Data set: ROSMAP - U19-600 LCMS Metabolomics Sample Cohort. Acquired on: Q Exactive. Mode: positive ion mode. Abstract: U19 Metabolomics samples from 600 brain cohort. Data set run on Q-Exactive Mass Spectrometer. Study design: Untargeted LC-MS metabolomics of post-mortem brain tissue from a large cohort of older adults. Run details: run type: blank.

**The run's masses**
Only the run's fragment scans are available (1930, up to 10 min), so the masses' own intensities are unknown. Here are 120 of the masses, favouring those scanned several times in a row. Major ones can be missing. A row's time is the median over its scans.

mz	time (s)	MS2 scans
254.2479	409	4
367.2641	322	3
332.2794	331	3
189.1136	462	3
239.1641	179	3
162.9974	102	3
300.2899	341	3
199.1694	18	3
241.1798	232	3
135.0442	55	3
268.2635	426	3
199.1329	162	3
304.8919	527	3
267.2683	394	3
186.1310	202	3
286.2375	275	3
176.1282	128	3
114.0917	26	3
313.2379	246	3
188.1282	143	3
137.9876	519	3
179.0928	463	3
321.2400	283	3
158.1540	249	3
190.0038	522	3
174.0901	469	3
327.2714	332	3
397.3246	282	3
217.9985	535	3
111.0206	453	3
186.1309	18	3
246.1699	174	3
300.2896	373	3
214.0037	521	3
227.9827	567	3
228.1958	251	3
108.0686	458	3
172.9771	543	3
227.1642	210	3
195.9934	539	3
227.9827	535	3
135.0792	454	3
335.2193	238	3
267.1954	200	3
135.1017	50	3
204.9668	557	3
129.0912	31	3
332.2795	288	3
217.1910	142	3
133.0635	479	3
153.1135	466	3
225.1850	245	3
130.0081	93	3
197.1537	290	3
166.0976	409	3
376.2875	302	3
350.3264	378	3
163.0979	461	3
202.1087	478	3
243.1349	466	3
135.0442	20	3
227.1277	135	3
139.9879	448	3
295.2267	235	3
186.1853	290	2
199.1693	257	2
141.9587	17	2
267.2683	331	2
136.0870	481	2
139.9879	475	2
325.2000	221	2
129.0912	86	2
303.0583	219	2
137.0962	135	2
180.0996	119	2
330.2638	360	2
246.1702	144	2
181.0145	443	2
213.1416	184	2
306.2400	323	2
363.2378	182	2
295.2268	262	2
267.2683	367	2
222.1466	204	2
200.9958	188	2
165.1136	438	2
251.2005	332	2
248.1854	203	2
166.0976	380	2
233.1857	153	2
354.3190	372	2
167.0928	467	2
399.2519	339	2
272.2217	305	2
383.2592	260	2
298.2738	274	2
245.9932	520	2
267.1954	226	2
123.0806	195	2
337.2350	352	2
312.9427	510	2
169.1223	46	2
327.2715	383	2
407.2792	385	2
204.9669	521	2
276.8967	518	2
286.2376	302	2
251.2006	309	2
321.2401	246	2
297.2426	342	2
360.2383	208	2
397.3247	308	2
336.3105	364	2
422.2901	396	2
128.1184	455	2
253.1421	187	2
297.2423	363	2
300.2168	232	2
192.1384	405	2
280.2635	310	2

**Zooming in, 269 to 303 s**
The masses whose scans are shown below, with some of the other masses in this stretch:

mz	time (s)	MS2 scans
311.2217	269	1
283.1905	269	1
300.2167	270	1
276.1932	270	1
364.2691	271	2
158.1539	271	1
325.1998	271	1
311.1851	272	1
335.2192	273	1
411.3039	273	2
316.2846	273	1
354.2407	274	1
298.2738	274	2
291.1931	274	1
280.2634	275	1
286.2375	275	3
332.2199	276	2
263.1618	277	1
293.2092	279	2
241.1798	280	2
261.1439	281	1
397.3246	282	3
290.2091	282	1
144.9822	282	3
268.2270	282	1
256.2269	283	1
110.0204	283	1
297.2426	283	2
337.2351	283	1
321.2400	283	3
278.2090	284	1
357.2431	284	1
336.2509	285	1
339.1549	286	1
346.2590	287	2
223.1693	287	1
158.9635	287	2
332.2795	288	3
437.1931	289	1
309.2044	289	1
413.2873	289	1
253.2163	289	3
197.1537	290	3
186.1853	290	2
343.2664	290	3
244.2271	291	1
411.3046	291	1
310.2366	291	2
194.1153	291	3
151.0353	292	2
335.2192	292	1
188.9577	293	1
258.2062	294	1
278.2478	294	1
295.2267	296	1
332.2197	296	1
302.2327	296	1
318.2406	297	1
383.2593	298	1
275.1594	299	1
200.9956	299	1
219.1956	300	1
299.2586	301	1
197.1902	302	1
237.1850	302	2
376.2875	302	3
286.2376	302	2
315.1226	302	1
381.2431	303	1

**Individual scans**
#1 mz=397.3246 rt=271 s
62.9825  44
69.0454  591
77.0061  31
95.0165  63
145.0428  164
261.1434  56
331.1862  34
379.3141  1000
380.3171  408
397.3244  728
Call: Losses from the precursor: H2O to 379.3141. Small ions: 69.0454 C3H5N2+.

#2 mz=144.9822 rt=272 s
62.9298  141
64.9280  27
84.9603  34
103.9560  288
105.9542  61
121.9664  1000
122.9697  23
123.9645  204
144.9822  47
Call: Likely inorganic or metal-containing ion. (p = 0.80)

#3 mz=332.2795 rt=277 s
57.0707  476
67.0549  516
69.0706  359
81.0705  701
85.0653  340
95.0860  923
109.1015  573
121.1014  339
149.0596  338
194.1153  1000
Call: Likely formula C18H34O4 ([M+NH4]+, ion C18H38NO4+). (p = 0.94).
Fragment ions:
  m/z 121.1014 C9H13+
  m/z 109.1015 C8H13+
  m/z 95.0860 C7H11+
  m/z 85.0653 C5H9O+
  m/z 81.0705 C6H9+
  m/z 69.0706 C5H9+
  m/z 67.0549 C5H7+
  m/z 57.0707 C4H9+

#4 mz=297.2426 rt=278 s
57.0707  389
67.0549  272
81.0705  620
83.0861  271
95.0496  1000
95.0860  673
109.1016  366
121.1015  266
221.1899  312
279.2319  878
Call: Appears at about the same time as scan 3, and together they fit one molecule, C18H34O4, as [M+NH4]+ there and [M+H-H2O]+ here. So this ion is probably C18H33O3+.
Fragment ions:
  m/z 279.2319 C18H31O2+ (loss of H2O)
  m/z 221.1899 C15H25O+ (loss of C3H8O2)
  m/z 121.1015 C9H13+
  m/z 109.1016 C8H13+
  m/z 95.0860 C7H11+
  m/z 95.0496 C6H7O+
  m/z 83.0861 C6H11+
  m/z 81.0705 C6H9+
  m/z 67.0549 C5H7+
  m/z 57.0707 C4H9+

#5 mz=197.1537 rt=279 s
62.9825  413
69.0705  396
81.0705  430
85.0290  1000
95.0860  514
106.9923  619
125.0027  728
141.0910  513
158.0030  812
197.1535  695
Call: Ion formula C12H21O2+; adduct and structure open. (p = 1.00).
Fragment ions:
  m/z 197.1535 C12H21O2+ (precursor)
  m/z 141.0910 C8H13O2+ (loss of C4H8)
  m/z 95.0860 C7H11+
  m/z 85.0290 C4H5O2+
  m/z 81.0705 C6H9+
  m/z 69.0705 C5H9+

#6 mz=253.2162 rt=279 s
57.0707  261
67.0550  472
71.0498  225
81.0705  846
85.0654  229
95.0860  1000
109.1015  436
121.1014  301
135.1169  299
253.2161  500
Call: Ion formula C16H29O2+; adduct and structure open. (p = 1.00).
Fragment ions:
  m/z 253.2161 C16H29O2+ (precursor)
  m/z 135.1169 C10H15+
  m/z 121.1014 C9H13+
  m/z 109.1015 C8H13+
  m/z 95.0860 C7H11+
  m/z 85.0654 C5H9O+
  m/z 81.0705 C6H9+
  m/z 71.0498 C4H7O+
  m/z 67.0550 C5H7+
  m/z 57.0707 C4H9+

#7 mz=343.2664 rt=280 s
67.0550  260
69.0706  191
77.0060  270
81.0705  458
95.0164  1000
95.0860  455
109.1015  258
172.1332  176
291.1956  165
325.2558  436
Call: Losses from the precursor: H2O to 325.2558. Small ions: 109.1015 C8H13+, 95.0860 C7H11+, 81.0705 C6H9+.

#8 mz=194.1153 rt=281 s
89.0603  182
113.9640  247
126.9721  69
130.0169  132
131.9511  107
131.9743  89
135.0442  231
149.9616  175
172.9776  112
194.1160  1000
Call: Likely inorganic or metal-containing ion. A better scan would help confirm this. (p = 0.78)

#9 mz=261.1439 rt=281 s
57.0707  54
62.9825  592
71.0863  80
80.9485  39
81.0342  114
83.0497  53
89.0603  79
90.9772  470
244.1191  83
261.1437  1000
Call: Likely inorganic or metal-containing ion. (p = 0.80)

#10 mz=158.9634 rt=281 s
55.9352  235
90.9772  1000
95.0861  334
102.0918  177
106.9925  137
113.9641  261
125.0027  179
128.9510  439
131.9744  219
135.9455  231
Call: Likely salt cluster ion. (p = 0.80)

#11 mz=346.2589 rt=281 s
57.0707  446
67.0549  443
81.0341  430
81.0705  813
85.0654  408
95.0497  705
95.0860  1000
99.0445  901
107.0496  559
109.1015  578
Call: Likely formula C18H32O5 ([M+NH4]+, ion C18H36NO5+). (p = 0.85).
Fragment ions:
  m/z 109.1015 C8H13+
  m/z 107.0496 C7H7O+
  m/z 99.0445 C5H7O2+
  m/z 95.0860 C7H11+
  m/z 95.0497 C6H7O+
  m/z 85.0654 C5H9O+
  m/z 81.0705 C6H9+
  m/z 81.0341 C5H5O+
  m/z 67.0549 C5H7+
  m/z 57.0707 C4H9+

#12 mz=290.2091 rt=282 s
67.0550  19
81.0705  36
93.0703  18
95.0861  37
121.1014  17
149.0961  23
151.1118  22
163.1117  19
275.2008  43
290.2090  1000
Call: Ion formula C16H29NNaO2+; adduct and structure open. This ion alone may not settle the call. (p = 0.95).
Fragment ions:
  m/z 290.2090 C16H29NNaO2+ (precursor)
  m/z 163.1117 C11H15O+
  m/z 151.1118 C10H15O+
  m/z 149.0961 C10H13O+
  m/z 121.1014 C9H13+
  m/z 95.0861 C7H11+
  m/z 93.0703 C7H9+
  m/z 81.0705 C6H9+
  m/z 67.0550 C5H7+

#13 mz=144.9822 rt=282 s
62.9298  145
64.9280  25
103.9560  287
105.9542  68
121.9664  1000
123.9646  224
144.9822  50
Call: Likely inorganic or metal-containing ion. (p = 0.80)

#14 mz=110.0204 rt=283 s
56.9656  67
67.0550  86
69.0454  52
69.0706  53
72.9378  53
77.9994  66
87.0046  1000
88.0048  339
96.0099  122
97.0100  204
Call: Likely inorganic or metal-containing ion. A better scan would help confirm this. (p = 0.89)

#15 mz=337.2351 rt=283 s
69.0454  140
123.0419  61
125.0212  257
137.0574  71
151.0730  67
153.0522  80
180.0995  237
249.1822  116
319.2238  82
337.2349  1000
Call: Appears at about the same time as scan 3, and together they fit one molecule, C18H34O4, as [M+NH4]+ there and [M+Na]+ here. The ion is then C18H34NaO4+.
Fragment ions:
  m/z 337.2349 C18H34NaO4+ (precursor)
  m/z 153.0522 C6H10NaO3+
  m/z 151.0730 C7H12NaO2+
  m/z 137.0574 C6H10NaO2+
  m/z 125.0212 C4H6NaO3+
  m/z 123.0419 C5H8NaO2+

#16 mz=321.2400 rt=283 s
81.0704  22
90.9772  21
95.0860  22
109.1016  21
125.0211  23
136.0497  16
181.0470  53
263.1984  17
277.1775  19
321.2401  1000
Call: Tentative composition C18H34NaO3+. (p = 0.69).
Candidates for C18H34O3 [M+Na]+, with the chance of each:
  20% 12-Oxooctadecanoic acid, CCCCCCC(=O)CCCCCCCCCCC(=O)O
  7% FA 18:1+1O, CCCCCCCCC1OC1CCCCCCCC(=O)O
  5% 10-Oxooctadecanoic acid, CCCCCCCCC(=O)CCCCCCCCC(=O)O
  68% something else
Fragment ions:
  m/z 321.2401 C18H34NaO3+ (precursor)
  m/z 277.1775 C15H26NaO3+ (loss of C3H8)
  m/z 263.1984 C15H28NaO2+ (loss of C3H6O)
  m/z 125.0211 C4H6NaO3+
  m/z 109.1016 C8H13+
  m/z 95.0860 C7H11+
  m/z 81.0704 C6H9+

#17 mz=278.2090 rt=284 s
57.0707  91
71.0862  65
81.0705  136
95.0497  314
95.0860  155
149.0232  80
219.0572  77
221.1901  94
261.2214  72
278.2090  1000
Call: Ion formula C15H29NNaO2+; adduct and structure open. This ion alone may not settle the call. (p = 0.98).
Fragment ions:
  m/z 278.2090 C15H29NNaO2+ (precursor)
  m/z 221.1901 C15H25O+
  m/z 95.0860 C7H11+
  m/z 95.0497 C6H7O+
  m/z 81.0705 C6H9+
  m/z 71.0862 C5H11+
  m/z 57.0707 C4H9+

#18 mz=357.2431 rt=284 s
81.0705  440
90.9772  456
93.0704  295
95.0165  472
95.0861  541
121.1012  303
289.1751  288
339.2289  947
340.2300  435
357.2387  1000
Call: Small ions: 121.1012 C9H13+, 95.0861 C7H11+, 93.0704 C7H9+, 81.0705 C6H9+.

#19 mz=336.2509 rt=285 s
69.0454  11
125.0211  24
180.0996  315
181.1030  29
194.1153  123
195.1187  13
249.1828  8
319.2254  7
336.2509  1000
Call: Tentative composition C18H35NNaO3+. A better scan would help confirm this. (p = 0.73).
Candidates for C18H35NO3 [M+Na]+, with the chance of each:
  33% N-palmitoylglycine, CCCCCCCCCCCCCCCC(=O)NCC(=O)O
  4% 9-(nonanoylamino)nonanoic Acid, CCCCCCCCC(=O)NCCCCCCCCC(=O)O
  63% something else
Fragment ions:
  m/z 336.2509 C18H35NNaO3+ (precursor)
  m/z 194.1153 C9H17NNaO2+
  m/z 180.0996 C8H15NNaO2+
  m/z 125.0211 C4H6NaO3+

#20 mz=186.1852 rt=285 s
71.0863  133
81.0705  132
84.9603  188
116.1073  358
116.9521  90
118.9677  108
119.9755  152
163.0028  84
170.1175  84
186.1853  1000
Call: Likely formula C11H23NO ([M+H]+, ion C11H24NO+).

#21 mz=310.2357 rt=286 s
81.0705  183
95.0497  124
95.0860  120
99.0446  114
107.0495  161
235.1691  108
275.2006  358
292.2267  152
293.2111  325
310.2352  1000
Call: Tentative composition C16H33NNaO3+. This ion alone may not settle the call. (p = 0.81).
Fragment ions:
  m/z 310.2352 C16H33NNaO3+ (precursor)
  m/z 107.0495 C7H7O+
  m/z 99.0446 C5H7O2+
  m/z 95.0860 C7H11+
  m/z 95.0497 C6H7O+
  m/z 81.0705 C6H9+

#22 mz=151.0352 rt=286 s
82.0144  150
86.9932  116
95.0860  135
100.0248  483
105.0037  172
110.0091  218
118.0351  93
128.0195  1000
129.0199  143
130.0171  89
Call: Reads as magnesium adduct ion (MgC5H7N2O2+). (p = 0.79)

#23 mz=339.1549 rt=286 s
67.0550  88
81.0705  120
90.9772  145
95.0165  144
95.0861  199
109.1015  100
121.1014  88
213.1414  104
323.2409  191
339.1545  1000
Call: Tentative composition C16H23N2O6+. This spectrum alone may not be enough to confirm it. (p = 0.67).
Fragment ions:
  m/z 339.1545 C16H23N2O6+ (precursor)
  m/z 121.1014 C9H13+
  m/z 109.1015 C8H13+
  m/z 95.0861 C7H11+
  m/z 81.0705 C6H9+
  m/z 67.0550 C5H7+

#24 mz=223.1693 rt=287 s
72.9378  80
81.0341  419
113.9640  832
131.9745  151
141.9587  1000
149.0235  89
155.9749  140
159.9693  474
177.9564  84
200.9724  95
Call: Likely formula C14H22O2 ([M+H]+, ion C14H23O2+). Much of the strong signal is not assigned to this ion.

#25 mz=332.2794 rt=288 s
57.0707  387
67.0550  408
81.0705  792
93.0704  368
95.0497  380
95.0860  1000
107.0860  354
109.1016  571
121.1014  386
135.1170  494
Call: Likely formula C18H34O4 ([M+NH4]+, ion C18H38NO4+). (p = 0.96).
Fragment ions:
  m/z 135.1170 C10H15+
  m/z 121.1014 C9H13+
  m/z 109.1016 C8H13+
  m/z 107.0860 C8H11+
  m/z 95.0860 C7H11+
  m/z 95.0497 C6H7O+
  m/z 93.0704 C7H9+
  m/z 81.0705 C6H9+
  m/z 67.0550 C5H7+
  m/z 57.0707 C4H9+

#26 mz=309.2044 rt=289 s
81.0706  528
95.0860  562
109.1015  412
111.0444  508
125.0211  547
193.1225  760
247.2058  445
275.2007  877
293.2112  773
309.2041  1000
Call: Small ions: 109.1015 C8H13+, 95.0860 C7H11+, 81.0706 C6H9+.

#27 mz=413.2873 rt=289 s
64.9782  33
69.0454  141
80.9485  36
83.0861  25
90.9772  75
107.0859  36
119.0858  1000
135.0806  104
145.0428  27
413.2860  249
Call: Likely formula C21H42O6 ([M+Na]+, ion C21H42NaO6+). This ion alone may not settle the call. (p = 0.90).
Fragment ions:
  m/z 413.2860 C21H42NaO6+ (precursor)
  m/z 135.0806 C9H11O+
  m/z 119.0858 C9H11+

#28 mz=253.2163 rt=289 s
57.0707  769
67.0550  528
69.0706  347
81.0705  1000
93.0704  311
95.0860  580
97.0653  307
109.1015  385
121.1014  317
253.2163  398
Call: Ion formula C16H29O2+; adduct and structure open. (p = 1.00).
Fragment ions:
  m/z 253.2163 C16H29O2+ (precursor)
  m/z 121.1014 C9H13+
  m/z 109.1015 C8H13+
  m/z 97.0653 C6H9O+
  m/z 95.0860 C7H11+
  m/z 93.0704 C7H9+
  m/z 81.0705 C6H9+
  m/z 69.0706 C5H9+
  m/z 67.0550 C5H7+
  m/z 57.0707 C4H9+

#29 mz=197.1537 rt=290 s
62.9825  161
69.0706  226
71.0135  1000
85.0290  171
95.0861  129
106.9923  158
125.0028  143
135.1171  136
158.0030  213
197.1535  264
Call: Likely formula C12H20O2 ([M+H]+, ion C12H21O2+). (p = 0.84).
Candidates for C12H20O2 [M+H]+, with the chance of each:
  7% 2-heptyl-2,3-dihydropyran-4-one, CCCCCCCC1CC(=O)C=CO1
  6% dodec-1-ene-1,3-dione, CCCCCCCCCC(=O)C=C=O
  87% something else
Fragment ions:
  m/z 197.1535 C12H21O2+ (precursor)
  m/z 135.1171 C10H15+ (loss of C2H6O2)
  m/z 95.0861 C7H11+
  m/z 85.0290 C4H5O2+
  m/z 71.0135 C3H3O2+
  m/z 69.0706 C5H9+

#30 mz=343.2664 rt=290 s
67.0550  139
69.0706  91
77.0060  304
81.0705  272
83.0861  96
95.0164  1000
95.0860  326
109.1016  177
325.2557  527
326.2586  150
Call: Tentative composition C20H39O2S+. (p = 0.62).
Candidates for C20H38O2S [M+H]+, with the chance of each:
  16% CCCCCC=CCC=CCCCCCCCCS(=O)CCO (in silico)
  84% something else
Fragment ions:
  m/z 109.1016 C8H13+
  m/z 95.0860 C7H11+
  m/z 95.0164 C2H7O2S+
  m/z 83.0861 C6H11+
  m/z 81.0705 C6H9+
  m/z 77.0060 C2H5OS+
  m/z 69.0706 C5H9+
  m/z 67.0550 C5H7+

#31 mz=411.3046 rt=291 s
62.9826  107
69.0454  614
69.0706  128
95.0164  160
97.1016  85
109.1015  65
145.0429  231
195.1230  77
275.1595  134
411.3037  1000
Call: Small ions: 109.1015 C8H13+, 97.1016 C7H13+, 69.0706 C5H9+, 69.0454 C3H5N2+.

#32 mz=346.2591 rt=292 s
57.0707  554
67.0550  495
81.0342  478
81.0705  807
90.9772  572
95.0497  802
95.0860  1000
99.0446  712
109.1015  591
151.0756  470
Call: Likely formula C18H32O5 ([M+NH4]+, ion C18H36NO5+). (p = 0.84).
Fragment ions:
  m/z 151.0756 C9H11O2+
  m/z 109.1015 C8H13+
  m/z 99.0446 C5H7O2+
  m/z 95.0860 C7H11+
  m/z 95.0497 C6H7O+
  m/z 81.0705 C6H9+
  m/z 81.0342 C5H5O+
  m/z 67.0550 C5H7+
  m/z 57.0707 C4H9+

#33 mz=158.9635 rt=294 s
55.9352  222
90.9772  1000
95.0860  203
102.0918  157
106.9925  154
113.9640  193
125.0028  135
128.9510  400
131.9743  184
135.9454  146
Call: Likely salt cluster ion. (p = 0.80)

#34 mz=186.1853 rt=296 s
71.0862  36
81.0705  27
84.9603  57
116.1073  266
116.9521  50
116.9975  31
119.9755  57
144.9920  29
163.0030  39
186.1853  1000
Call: Tentatively N-pentylhexanamide, CCCCCNC(=O)CCCCC or a related isomer (C11H23NO, [M+H]+). (p = 0.54).
Candidates for C11H23NO [M+H]+, with the chance of each:
  10% N-pentylhexanamide, CCCCCNC(=O)CCCCC
  5% CCC(C)CNC(=O)C(C)C(C)C (in silico)
  3% N-[(2S)-2-methylbutyl]hexanamide, CCCCCC(=O)NCC(C)CC
  82% something else
Fragment ions:
  m/z 186.1853 C11H24NO+ (precursor)
  m/z 116.1073 C6H14NO+ (loss of C5H10)
  m/z 81.0705 C6H9+
  m/z 71.0862 C5H11+

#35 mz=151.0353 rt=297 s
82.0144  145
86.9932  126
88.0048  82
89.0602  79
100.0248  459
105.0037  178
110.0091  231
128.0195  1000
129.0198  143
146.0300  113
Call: Reads as magnesium adduct ion (MgC5H7N2O2+). (p = 0.79)

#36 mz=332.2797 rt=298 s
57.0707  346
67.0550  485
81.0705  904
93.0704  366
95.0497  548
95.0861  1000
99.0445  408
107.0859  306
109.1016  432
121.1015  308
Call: Likely formula C18H34O4 ([M+NH4]+, ion C18H38NO4+). (p = 0.96).
Fragment ions:
  m/z 121.1015 C9H13+
  m/z 109.1016 C8H13+
  m/z 107.0859 C8H11+
  m/z 99.0445 C5H7O2+
  m/z 95.0861 C7H11+
  m/z 95.0497 C6H7O+
  m/z 93.0704 C7H9+
  m/z 81.0705 C6H9+
  m/z 67.0550 C5H7+
  m/z 57.0707 C4H9+

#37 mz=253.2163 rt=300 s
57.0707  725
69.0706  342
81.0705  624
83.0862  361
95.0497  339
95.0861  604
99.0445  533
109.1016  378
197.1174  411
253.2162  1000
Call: Ion formula C16H29O2+; adduct and structure open. (p = 1.00).
Fragment ions:
  m/z 253.2162 C16H29O2+ (precursor)
  m/z 109.1016 C8H13+
  m/z 99.0445 C5H7O2+
  m/z 95.0861 C7H11+
  m/z 95.0497 C6H7O+
  m/z 83.0862 C6H11+
  m/z 81.0705 C6H9+
  m/z 69.0706 C5H9+
  m/z 57.0707 C4H9+

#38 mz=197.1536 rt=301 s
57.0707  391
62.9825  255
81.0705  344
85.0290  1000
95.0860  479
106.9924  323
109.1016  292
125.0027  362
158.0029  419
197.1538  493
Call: Ion formula C12H21O2+; adduct and structure open. (p = 1.00).
Fragment ions:
  m/z 197.1538 C12H21O2+ (precursor)
  m/z 109.1016 C8H13+ (loss of C4H8O2)
  m/z 95.0860 C7H11+
  m/z 85.0290 C4H5O2+
  m/z 81.0705 C6H9+
  m/z 57.0707 C4H9+

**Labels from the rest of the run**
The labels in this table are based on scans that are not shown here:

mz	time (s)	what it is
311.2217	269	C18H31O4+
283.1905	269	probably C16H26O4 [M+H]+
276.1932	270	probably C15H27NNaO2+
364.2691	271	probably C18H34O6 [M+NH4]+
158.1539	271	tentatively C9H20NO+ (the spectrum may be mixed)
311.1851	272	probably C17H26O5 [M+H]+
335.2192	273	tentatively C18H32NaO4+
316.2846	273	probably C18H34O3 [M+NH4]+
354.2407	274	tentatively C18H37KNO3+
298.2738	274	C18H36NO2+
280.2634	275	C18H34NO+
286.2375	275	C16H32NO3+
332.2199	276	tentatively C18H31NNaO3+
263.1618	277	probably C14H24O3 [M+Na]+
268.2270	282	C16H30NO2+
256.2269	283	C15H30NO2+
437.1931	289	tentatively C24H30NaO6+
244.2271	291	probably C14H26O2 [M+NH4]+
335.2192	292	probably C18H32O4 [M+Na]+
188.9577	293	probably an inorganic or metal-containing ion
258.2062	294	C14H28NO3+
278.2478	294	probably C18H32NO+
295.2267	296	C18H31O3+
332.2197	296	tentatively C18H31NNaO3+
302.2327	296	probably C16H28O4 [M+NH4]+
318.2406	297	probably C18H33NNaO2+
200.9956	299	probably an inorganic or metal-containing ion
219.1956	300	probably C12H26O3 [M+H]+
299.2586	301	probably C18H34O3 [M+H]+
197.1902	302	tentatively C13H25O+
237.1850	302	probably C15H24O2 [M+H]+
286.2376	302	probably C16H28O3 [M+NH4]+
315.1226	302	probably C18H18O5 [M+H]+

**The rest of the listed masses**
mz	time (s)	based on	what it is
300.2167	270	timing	probably [M+NH4]+ of the molecule that gives 283.1905 (C16H26O4)
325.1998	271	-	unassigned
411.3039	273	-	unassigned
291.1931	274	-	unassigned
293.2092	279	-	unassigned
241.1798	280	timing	probably [M+H]+ of the molecule that gives 263.1618 (C14H24O3)
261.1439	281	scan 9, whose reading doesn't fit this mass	unassigned
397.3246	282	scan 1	unassigned
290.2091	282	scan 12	probably C16H29NNaO2+
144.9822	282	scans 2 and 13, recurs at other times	probably an inorganic or metal-containing ion (perhaps background, or a peak's tail)
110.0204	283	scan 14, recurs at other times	probably an inorganic or metal-containing ion (perhaps background, or a peak's tail)
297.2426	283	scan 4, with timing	probably [M+H-H2O]+ of the molecule that gives 332.2795 (C18H34O4)
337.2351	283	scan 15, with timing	probably [M+Na]+ of the molecule that gives 332.2795 (C18H34O4)
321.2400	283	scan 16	tentatively C18H34NaO3+
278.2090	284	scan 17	probably C15H29NNaO2+
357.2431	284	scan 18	unassigned
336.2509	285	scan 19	tentatively C18H35NNaO3+
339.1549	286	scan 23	tentatively C16H23N2O6+
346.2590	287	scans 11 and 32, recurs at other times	probably C18H32O5 [M+NH4]+ (perhaps background, or a peak's tail)
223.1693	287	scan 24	probably C14H22O2 [M+H]+ (the spectrum may be mixed)
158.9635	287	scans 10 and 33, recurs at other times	probably a salt cluster ion (perhaps background, or a peak's tail)
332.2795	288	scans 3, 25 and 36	probably C18H34O4 [M+NH4]+
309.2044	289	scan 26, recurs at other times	unassigned (perhaps background, or a peak's tail)
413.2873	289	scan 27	probably C21H42O6 [M+Na]+
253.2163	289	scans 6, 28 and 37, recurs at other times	C16H29O2+ (perhaps background, or a peak's tail)
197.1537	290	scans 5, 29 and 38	probably C12H20O2 [M+H]+
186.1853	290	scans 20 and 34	tentatively N-pentylhexanamide or an isomer, C11H23NO [M+H]+
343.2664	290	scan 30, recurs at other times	tentatively C20H39O2S+ (perhaps background, or a peak's tail)
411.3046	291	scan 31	unassigned
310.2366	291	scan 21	tentatively C16H33NNaO3+
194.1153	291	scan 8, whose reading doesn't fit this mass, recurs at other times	unassigned (perhaps background, or a peak's tail)
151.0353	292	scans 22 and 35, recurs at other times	probably a magnesium adduct ion (perhaps background, or a peak's tail)
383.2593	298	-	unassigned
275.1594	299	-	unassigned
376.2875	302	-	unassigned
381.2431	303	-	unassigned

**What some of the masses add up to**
- At 269 s, 2 masses probably come from one molecule, C16H26O4: 283.1905 [M+H]+ and 300.2167 [M+NH4]+.
- At 277 s, 2 masses probably come from one molecule, C14H24O3: 263.1618 [M+Na]+ and 241.1798 [M+H]+.
- At 288 s, 3 masses probably come from one molecule, C18H34O4: 332.2795 [M+NH4]+, 337.2351 [M+Na]+ and 297.2426 [M+H-H2O]+.